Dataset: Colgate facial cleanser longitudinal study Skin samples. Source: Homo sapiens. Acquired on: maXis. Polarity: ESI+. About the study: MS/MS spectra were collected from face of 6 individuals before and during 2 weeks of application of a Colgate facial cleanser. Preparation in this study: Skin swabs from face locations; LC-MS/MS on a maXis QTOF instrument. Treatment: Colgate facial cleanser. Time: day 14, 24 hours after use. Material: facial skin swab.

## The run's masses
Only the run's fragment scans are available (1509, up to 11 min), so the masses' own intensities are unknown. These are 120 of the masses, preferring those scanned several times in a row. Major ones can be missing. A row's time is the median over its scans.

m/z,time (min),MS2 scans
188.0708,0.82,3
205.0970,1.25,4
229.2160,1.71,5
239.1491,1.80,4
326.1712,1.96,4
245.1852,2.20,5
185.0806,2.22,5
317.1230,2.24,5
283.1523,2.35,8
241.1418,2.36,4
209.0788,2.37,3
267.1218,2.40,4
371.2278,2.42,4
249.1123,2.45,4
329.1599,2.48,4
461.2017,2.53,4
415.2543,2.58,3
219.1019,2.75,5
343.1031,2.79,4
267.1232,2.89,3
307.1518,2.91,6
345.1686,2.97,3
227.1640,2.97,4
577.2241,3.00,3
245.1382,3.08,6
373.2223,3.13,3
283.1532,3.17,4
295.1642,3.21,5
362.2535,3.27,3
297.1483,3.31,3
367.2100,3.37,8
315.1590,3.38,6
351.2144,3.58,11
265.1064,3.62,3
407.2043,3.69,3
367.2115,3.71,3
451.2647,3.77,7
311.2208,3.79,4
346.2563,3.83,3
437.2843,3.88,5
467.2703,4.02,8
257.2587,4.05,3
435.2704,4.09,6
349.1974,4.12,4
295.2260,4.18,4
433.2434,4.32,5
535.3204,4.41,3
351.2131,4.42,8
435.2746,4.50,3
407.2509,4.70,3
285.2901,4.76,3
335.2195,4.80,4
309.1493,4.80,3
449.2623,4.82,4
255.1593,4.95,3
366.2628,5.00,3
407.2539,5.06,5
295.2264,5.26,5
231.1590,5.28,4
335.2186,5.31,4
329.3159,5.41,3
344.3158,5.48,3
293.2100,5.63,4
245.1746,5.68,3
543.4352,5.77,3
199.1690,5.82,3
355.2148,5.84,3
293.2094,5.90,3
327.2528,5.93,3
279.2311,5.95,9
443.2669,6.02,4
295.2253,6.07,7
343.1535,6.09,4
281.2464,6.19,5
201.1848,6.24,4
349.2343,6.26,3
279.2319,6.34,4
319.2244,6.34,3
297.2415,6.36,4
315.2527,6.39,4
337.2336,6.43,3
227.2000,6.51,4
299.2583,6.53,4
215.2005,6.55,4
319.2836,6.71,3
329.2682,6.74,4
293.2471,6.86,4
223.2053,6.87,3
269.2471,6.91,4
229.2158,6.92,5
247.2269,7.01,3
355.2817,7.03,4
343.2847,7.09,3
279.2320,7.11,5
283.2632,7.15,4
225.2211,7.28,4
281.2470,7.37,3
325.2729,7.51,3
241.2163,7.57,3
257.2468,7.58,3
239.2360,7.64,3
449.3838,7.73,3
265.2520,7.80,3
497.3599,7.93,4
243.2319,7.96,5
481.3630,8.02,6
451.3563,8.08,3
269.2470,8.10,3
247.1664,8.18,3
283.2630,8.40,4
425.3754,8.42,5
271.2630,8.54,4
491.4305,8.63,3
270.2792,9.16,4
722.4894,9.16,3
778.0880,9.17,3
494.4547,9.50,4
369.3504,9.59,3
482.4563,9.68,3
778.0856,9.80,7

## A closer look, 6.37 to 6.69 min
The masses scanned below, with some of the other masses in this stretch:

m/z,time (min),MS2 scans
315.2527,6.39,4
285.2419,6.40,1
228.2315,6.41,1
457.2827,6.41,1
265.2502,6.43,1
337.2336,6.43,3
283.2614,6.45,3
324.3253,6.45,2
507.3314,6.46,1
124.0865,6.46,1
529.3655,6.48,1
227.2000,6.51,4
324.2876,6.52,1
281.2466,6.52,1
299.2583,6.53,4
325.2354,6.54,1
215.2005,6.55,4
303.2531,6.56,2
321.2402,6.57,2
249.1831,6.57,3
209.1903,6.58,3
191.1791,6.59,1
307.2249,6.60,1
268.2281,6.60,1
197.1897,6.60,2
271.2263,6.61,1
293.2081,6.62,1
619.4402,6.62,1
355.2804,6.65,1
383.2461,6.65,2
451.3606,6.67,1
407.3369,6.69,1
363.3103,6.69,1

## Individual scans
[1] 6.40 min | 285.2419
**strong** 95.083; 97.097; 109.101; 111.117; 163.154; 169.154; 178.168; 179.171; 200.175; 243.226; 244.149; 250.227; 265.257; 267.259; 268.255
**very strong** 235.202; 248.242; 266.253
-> Small ions: 111.117 C8H15+, 109.101 C8H13+.

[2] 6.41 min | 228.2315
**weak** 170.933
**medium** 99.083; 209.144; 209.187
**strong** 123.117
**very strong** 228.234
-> The ion is C14H30NO+.

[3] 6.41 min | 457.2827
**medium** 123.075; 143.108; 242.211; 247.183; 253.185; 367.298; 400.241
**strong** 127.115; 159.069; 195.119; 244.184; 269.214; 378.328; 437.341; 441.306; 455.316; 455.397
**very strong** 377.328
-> The ion is C21H45O8S+. This scan alone may not settle the call. Much of the strong signal is not assigned to this ion.

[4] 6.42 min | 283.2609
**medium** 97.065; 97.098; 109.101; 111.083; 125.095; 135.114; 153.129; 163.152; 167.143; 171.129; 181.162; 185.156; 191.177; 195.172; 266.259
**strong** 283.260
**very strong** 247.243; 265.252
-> Losses from the precursor: H2O to 265.252. Formula candidates: C18H35O2+, score 0.77. Top candidate: [M+H]+ of C18H34O2. Assuming C18H35O2+: assigned product ions: 265.252 C18H33O+, 247.243 C18H31+, 167.143 C11H19O+, 125.095 C8H13O+, 109.101 C8H13+, 97.065 C6H9O+.

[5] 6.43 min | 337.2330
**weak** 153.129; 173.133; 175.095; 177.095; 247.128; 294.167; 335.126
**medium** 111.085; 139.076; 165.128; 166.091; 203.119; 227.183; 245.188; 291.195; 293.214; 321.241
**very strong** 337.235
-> The ion is C18H34NaO4+. Another ion of the same compound would help confirm this.

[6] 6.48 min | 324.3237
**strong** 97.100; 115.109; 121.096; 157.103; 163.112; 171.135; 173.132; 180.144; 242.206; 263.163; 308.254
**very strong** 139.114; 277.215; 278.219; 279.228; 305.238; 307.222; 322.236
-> Small ions: 121.096 C4H13N2O2+, 97.100 C7H13+.

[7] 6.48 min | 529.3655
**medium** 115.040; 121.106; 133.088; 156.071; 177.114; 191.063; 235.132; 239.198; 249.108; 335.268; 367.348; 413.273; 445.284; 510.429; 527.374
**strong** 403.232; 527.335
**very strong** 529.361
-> No confident match or formula.

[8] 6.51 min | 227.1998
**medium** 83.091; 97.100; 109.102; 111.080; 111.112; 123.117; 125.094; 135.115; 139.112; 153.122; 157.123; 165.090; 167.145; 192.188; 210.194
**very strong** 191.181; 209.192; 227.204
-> Small ions: 157.123 C9H17O2+, 123.117 C9H15+, 97.100 C7H13+.

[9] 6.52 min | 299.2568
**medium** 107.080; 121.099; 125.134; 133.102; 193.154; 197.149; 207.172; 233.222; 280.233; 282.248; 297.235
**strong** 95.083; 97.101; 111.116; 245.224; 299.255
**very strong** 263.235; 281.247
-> The ion is C18H35O3+. This scan alone may not settle the call.

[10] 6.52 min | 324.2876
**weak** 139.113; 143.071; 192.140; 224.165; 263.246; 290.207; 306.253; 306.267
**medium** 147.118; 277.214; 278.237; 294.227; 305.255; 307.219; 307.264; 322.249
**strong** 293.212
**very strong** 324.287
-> Tentative composition C20H38NO2+. This scan alone may not settle the call.

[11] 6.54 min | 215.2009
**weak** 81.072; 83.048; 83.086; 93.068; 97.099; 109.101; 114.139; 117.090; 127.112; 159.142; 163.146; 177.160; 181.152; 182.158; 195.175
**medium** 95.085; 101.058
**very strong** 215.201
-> C13H27O2+; most likely C13H26O2 as [M+H]+. No structure assigned.

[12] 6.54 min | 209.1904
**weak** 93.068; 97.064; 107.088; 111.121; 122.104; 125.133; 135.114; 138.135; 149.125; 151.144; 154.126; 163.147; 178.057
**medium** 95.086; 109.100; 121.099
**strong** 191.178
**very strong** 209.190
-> C14H25O+; most likely C14H26O2 as [M+H-H2O]+. No structure assigned. This scan alone may not settle the call.
Peak assignments: m/z 93.068 C7H9+ | m/z 95.086 C7H11+ | m/z 97.064 C6H9O+ | m/z 109.100 C8H13+ | m/z 125.133 C9H17+ (C5H8O lost) | m/z 163.147 C12H19+ (C2H6O lost) | m/z 191.178 C14H23+ (H2O lost) | m/z 209.190 C14H25O+ precursor

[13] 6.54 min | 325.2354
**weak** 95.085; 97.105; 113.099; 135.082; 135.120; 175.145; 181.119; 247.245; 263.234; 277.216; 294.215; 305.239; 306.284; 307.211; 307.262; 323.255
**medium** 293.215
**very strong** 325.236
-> The ion is C19H33O4+. This scan alone may not settle the call.

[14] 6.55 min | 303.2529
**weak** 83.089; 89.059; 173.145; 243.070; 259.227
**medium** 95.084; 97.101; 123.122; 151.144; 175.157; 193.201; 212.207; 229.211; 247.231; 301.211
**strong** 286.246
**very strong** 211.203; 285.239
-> The ion is C17H35O4+. This scan alone may not settle the call.

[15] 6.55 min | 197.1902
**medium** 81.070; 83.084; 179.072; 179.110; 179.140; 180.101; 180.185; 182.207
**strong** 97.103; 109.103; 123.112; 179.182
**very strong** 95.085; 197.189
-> The ion is C13H25O+. This scan alone may not settle the call.

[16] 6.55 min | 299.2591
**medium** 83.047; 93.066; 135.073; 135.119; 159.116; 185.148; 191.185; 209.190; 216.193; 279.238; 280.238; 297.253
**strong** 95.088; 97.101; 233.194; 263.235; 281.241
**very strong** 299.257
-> Tentative composition C18H35O3+. Much of the strong signal is not assigned to this ion.

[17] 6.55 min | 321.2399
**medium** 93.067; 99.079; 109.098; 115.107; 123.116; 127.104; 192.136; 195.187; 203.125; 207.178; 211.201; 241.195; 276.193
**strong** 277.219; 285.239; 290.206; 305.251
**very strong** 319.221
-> No annotation.

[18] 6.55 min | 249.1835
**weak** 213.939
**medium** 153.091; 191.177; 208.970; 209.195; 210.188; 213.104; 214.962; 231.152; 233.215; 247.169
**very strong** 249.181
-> The ion is C14H26NaO2+. Another ion of the same compound would help confirm this.

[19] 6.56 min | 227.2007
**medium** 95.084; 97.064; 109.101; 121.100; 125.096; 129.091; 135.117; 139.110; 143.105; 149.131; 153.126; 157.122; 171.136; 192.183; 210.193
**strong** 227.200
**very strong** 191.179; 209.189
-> Tentatively delta-Tetradecalactone, CCCCCCCCCC1CCCC(=O)O1 or a related isomer (C14H26O2, [M+H]+). Class: Lactones.
Candidates for C14H26O2 [M+H]+, with the chance of each: delta-Tetradecalactone, CCCCCCCCCC1CCCC(=O)O1, p=0.36 | gamma-Tetradecalactone, CCCCCCCCCCC1CCC(=O)O1, p=0.07 | 8-heptyloxocan-2-one, CCCCCCCC1CCCCCC(=O)O1, p=0.04 | not listed, p=0.53
Peak assignments: m/z 95.084 C7H11+ | m/z 97.064 C6H9O+ | m/z 109.101 C8H13+ | m/z 121.100 C9H13+ | m/z 125.096 C8H13O+ | m/z 129.091 C7H13O2+ (C7H14 lost) | m/z 149.131 C11H17+ | m/z 153.126 C10H17O+ (C4H10O lost) | m/z 157.122 C9H17O2+ (C5H10 lost) | m/z 191.179 C14H23+ (2 H2O lost) | m/z 209.189 C14H25O+ (H2O lost) | m/z 227.200 C14H27O2+ precursor

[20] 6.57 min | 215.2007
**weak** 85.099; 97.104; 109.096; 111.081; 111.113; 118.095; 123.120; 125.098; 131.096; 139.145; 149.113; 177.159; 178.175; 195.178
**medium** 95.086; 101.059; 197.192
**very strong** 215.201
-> C13H27O2+; most likely C13H26O2 as [M+H]+. No structure assigned.

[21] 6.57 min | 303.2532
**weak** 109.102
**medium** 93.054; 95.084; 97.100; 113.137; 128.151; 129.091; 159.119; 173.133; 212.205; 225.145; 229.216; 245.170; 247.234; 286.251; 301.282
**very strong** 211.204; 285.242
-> A weak lead: MG 14:0, C17H34O4, [M+H]+.
Peak assignments: m/z 93.054 C3H9O3+ | m/z 97.100 C7H13+ | m/z 109.102 C8H13+ | m/z 129.091 C7H13O2+ | m/z 211.204 C14H27O+ (C3H8O3 lost) | m/z 229.216 C14H29O2+ (C3H6O2 lost) | m/z 285.242 C17H33O3+ (H2O lost)

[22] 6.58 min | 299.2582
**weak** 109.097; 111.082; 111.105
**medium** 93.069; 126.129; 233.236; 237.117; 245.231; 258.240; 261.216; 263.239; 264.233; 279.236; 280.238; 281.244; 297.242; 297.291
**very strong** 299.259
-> The ion is C18H35O3+.

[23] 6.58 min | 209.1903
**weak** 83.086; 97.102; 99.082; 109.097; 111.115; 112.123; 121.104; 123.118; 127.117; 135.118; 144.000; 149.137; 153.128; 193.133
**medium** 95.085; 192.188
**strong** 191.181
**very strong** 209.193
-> Small ions: 153.128 C10H17O+, 97.102 C7H13+, 83.086 C6H11+.

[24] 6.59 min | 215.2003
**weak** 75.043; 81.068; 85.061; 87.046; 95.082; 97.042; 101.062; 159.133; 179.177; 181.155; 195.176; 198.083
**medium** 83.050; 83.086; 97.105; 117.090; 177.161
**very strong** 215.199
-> C13H27O2+; most likely C13H26O2 as [M+H]+. No structure assigned.

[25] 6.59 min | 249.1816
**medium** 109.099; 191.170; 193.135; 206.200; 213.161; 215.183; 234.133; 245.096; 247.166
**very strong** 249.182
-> Comes out with scan 19, and the two masses fit one molecule, C14H26O2, as [M+H]+ there and [M+Na]+ here. The ion is then C14H26NaO2+.

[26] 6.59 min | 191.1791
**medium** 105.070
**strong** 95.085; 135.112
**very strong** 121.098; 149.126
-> Small ions: 105.070 C8H9+.

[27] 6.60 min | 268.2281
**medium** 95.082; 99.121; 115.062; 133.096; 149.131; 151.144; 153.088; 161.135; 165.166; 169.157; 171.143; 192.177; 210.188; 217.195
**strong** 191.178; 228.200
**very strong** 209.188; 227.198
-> Tentative composition C16H30NO2+. This scan alone may not settle the call. Much of the strong signal is not assigned to this ion.

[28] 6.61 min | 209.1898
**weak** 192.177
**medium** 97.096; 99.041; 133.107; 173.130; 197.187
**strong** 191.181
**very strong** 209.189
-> The ion is C14H25O+. This scan alone may not settle the call.

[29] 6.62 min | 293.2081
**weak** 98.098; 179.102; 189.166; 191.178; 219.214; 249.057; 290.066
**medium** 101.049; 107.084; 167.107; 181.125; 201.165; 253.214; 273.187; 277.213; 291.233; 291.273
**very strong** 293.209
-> The ion is C16H30NaO3+. Another ion of the same compound would help confirm this.

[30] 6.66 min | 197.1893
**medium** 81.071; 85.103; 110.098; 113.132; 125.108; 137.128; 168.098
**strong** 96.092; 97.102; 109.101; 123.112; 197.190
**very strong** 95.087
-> The ion is C13H25O+. This scan alone may not settle the call.
Peak assignments: m/z 95.087 C7H11+ | m/z 97.102 C7H13+ | m/z 109.101 C8H13+ (C5H12O lost) | m/z 113.132 C8H17+ (C5H8O lost) | m/z 197.190 C13H25O+ precursor

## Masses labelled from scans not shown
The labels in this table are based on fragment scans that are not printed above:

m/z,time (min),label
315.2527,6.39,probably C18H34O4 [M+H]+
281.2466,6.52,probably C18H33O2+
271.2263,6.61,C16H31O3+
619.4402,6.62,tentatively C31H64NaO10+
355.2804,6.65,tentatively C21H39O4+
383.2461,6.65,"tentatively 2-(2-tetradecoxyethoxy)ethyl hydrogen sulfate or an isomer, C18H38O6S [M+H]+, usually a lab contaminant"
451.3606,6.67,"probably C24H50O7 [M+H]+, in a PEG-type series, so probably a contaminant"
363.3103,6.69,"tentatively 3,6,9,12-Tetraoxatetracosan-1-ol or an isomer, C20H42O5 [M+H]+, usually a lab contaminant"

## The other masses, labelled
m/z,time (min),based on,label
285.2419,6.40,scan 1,unknown
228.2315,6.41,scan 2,probably C14H30NO+
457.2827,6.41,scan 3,probably C21H45O8S+ (the spectrum may be mixed)
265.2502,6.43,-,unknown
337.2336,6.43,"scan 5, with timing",probably [M+Na]+ of the molecule that gives 315.2527 (C18H34O4)
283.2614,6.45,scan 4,unknown
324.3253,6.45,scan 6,unknown
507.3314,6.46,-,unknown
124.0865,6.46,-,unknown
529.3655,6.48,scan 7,unknown
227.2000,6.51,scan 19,"tentatively delta-Tetradecalactone or an isomer, C14H26O2 [M+H]+"
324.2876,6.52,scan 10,tentatively C20H38NO2+
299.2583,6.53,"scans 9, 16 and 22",probably C18H35O3+
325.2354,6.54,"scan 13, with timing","probably C19H33O4+, though it may just be [M+Na]+ of the molecule that gives 303.2531 (tentatively MG 14:0)"
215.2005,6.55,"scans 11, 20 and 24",probably C13H26O2 [M+H]+
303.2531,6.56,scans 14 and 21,"tentatively MG 14:0, C17H34O4 [M+H]+"
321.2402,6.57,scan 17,unknown
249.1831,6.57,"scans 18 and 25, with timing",probably [M+Na]+ of the molecule that gives 227.2000 (tentatively delta-Tetradecalactone or an isomer)
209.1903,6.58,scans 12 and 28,probably C14H26O2 [M+H-H2O]+
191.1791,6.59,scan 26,unknown
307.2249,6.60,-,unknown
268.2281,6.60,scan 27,tentatively C16H30NO2+ (the spectrum may be mixed)
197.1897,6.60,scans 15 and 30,probably C13H25O+
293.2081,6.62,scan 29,probably C16H30NaO3+
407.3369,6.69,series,"probably a PEG-type polymer or detergent, in a series 44.026 Da apart in neutral mass"

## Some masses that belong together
- At 6.39 min, 2 masses probably come from one molecule, C18H34O4: 315.2527 [M+H]+ and 337.2336 [M+Na]+.
- At 6.51 min, 2 masses probably come from one molecule, tentatively delta-Tetradecalactone or an isomer (C14H26O2): 227.2000 [M+H]+ and 249.1831 [M+Na]+.